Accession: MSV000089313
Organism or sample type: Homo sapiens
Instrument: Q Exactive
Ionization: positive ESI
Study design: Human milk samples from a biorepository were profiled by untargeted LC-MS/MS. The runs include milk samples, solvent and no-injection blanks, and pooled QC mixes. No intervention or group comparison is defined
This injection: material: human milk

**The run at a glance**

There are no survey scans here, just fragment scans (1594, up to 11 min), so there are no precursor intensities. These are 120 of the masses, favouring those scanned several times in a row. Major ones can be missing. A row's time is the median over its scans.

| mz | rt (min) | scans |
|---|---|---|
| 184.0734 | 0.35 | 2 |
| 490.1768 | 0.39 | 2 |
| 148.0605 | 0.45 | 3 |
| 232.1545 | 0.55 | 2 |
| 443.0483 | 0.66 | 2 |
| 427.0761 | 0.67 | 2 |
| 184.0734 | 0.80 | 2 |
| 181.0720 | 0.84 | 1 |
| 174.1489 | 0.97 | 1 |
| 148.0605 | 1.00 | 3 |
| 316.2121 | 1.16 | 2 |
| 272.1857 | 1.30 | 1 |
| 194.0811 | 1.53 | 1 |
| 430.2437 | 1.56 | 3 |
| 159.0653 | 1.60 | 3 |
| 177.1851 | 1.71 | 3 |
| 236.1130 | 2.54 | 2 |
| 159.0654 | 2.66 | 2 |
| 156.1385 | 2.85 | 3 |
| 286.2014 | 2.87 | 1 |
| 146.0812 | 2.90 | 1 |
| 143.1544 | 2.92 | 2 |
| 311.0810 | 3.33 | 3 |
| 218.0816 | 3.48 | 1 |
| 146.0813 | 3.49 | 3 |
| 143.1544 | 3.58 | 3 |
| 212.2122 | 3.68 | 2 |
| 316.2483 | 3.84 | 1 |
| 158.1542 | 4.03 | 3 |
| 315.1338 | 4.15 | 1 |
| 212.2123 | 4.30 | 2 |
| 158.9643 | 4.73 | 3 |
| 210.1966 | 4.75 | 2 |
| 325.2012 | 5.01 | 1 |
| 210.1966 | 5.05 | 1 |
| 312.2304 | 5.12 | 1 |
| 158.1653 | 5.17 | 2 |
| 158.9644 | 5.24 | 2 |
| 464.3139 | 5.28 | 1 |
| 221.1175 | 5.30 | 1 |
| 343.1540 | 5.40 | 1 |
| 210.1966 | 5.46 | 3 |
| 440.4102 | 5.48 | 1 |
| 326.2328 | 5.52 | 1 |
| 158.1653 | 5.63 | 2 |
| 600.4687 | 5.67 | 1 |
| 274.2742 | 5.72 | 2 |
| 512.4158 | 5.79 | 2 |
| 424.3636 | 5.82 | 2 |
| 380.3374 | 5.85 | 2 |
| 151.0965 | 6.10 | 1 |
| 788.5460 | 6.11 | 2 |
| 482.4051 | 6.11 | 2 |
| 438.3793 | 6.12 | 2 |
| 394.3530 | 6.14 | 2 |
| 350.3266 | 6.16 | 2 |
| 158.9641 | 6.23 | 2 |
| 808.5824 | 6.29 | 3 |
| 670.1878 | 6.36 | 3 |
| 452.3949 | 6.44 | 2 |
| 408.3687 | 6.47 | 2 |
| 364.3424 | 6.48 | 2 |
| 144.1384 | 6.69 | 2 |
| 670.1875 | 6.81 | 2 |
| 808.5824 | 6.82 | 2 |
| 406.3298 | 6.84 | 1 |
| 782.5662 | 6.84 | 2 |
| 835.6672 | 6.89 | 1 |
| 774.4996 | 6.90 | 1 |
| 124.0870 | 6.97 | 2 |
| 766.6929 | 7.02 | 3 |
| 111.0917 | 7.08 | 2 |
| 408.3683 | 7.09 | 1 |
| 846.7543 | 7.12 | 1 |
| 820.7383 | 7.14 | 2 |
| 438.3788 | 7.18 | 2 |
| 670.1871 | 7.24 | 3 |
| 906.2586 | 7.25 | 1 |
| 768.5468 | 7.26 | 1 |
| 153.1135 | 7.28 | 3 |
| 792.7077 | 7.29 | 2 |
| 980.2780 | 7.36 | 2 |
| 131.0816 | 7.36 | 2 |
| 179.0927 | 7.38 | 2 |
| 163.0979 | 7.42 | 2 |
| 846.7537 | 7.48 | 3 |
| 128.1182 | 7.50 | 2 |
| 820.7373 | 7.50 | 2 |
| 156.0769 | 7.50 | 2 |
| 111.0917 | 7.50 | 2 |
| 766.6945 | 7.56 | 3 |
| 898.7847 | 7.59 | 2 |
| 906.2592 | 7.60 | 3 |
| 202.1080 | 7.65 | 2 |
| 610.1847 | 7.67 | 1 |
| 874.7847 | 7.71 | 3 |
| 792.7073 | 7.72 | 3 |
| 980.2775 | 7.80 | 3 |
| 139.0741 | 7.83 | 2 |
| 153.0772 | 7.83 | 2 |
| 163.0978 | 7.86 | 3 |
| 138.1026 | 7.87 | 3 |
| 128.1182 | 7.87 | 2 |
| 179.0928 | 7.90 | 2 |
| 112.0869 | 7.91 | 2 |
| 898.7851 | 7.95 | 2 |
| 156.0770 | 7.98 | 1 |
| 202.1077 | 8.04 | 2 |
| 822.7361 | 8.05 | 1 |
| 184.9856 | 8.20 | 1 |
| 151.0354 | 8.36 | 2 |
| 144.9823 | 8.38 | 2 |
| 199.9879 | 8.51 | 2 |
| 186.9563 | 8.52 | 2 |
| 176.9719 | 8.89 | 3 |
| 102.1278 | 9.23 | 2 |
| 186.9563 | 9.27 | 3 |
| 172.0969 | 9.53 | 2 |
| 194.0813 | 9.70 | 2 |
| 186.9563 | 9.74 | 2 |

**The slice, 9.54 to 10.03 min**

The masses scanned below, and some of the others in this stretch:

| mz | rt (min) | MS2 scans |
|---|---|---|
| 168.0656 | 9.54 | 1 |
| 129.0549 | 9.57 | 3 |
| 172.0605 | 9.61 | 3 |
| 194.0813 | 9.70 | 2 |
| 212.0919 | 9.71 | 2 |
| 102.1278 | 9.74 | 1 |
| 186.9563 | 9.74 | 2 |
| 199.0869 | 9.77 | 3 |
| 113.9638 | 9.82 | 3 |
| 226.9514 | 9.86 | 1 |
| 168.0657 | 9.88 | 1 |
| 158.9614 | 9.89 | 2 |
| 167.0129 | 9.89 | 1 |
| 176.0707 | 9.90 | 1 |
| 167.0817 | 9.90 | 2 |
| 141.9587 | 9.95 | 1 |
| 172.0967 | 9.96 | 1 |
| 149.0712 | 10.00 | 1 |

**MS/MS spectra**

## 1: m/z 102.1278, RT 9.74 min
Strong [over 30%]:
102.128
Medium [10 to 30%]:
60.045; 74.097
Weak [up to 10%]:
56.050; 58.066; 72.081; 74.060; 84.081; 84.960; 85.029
Losses from the precursor: C2H4 to 74.097. Ion formula probably C6H16N+. A better scan would help confirm this.

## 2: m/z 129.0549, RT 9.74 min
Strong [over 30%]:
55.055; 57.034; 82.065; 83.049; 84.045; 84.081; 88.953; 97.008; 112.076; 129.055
Losses from the precursor: CH2O2 to 83.049, C2H2O3 to 55.055. Low-mass fragments fit 84.045 C4H6NO+, 83.049 C5H7O+, 57.034 C3H5O+.

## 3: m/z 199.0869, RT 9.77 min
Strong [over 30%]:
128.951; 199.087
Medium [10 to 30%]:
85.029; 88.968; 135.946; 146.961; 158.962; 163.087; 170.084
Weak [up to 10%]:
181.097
No annotation.

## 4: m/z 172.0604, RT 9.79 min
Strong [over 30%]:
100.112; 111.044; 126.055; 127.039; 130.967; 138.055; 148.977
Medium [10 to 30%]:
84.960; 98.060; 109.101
Losses from the precursor: CH3NO to 127.039, CH2O2 to 126.055, C2H2O3 to 98.060. Composition C7H10NO4+; not identified further. A better scan would help confirm this.

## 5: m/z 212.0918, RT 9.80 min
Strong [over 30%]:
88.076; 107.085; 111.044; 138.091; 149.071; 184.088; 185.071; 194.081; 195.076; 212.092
Losses from the precursor: H2O to 194.081, C2H2O3 to 138.091. Low-mass fragments fit 138.091 C8H12NO+, 111.044 C6H7O2+, 107.085 C8H11+, 88.076 C4H10NO+.

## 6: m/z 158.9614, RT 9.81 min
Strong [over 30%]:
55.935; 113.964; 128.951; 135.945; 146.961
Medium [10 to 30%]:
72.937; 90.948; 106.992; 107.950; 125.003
Reads as salt cluster ion. Confidence 0.80.

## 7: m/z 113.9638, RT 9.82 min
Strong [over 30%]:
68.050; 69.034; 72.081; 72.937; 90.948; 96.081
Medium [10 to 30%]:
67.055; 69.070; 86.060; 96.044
Probably not a sample metabolite as such: iron adduct ion, FeC2H4NO+. A better scan would help confirm this. Confidence 0.95.

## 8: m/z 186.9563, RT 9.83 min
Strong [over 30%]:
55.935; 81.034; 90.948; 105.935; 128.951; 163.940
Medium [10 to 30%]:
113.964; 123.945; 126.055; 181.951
Reads as inorganic or metal-containing ion. Confidence 0.80.

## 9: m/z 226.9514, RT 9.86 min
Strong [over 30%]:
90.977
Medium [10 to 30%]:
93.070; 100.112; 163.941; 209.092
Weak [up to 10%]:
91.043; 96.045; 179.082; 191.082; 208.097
Not annotated.

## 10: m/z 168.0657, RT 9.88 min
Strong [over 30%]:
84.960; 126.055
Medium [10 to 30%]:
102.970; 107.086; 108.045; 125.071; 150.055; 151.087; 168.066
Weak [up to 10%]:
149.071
Losses from the precursor: H2O to 150.055, C2H2O to 126.055, C2H4O2 to 108.045. Assigned product ions: 126.055 C6H8NO2+, 108.045 C6H6NO+. Ion formula probably C8H10NO3+. Much of the strong signal is not assigned to this ion.

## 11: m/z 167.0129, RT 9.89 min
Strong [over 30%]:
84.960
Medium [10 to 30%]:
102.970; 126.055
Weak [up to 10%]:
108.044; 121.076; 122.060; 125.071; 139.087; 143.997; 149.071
Probably not a sample metabolite as such: calcium adduct ion, CaC5H7N2O2+. Confidence 0.65.

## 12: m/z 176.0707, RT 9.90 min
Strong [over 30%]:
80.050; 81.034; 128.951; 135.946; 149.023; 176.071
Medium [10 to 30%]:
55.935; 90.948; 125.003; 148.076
Losses from the precursor: CO to 148.076. Ion formula probably C10H10NO2+.

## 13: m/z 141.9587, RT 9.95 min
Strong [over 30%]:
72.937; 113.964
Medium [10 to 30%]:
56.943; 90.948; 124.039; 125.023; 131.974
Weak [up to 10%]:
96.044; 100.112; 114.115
Reads as inorganic or metal-containing ion. Confidence 0.80.

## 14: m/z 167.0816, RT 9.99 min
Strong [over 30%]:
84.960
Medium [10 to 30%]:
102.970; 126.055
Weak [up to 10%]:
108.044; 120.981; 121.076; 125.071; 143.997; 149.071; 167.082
Fragment formulas: 149.071 C8H9N2O+, 126.055 C6H8NO2+, 125.071 C6H9N2O+, 121.076 C7H9N2+, 108.044 C6H6NO+. Likely formula C8H10N2O2 ([M+H]+, ion C8H11N2O2+). Much of the strong signal is not assigned to this ion.

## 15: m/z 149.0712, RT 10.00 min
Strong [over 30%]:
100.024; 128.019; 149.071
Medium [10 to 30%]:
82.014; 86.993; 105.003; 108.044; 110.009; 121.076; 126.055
Losses from the precursor: CO to 121.076. Composition C8H9N2O+; not identified further. This ion alone may not settle the call. Much of the strong signal is not assigned to this ion.

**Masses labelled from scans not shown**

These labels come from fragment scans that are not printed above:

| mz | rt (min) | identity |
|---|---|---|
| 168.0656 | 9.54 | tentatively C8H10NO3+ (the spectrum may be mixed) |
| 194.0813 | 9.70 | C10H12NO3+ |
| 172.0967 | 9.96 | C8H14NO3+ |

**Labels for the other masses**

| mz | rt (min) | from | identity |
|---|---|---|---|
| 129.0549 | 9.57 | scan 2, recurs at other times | no label (perhaps background, or a peak's tail) |
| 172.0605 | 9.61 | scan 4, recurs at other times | probably C7H10NO4+ (perhaps background, or a peak's tail) |
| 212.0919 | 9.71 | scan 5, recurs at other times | no label (perhaps background, or a peak's tail) |
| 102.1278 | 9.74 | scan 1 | tentatively C6H16N+ |
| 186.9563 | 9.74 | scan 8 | probably an inorganic or metal-containing ion |
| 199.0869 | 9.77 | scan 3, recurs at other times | no label (perhaps background, or a peak's tail) |
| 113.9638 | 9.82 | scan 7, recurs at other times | probably an iron adduct ion (perhaps background, or a peak's tail) |
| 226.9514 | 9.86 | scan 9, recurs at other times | no label (perhaps background, or a peak's tail) |
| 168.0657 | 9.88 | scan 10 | tentatively C8H10NO3+ (the spectrum may be mixed) |
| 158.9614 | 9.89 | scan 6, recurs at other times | probably a salt cluster ion (perhaps background, or a peak's tail) |
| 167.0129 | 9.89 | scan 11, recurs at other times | probably a calcium adduct ion (perhaps background, or a peak's tail) |
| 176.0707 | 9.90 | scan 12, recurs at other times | tentatively C10H10NO2+ (perhaps background, or a peak's tail) |
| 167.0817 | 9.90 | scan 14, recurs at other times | probably C8H10N2O2 [M+H]+ (the spectrum may be mixed) (perhaps background, or a peak's tail) |
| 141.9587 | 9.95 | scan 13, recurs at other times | probably an inorganic or metal-containing ion (perhaps background, or a peak's tail) |
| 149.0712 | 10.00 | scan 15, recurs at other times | probably C8H9N2O+ (the spectrum may be mixed) (perhaps background, or a peak's tail) |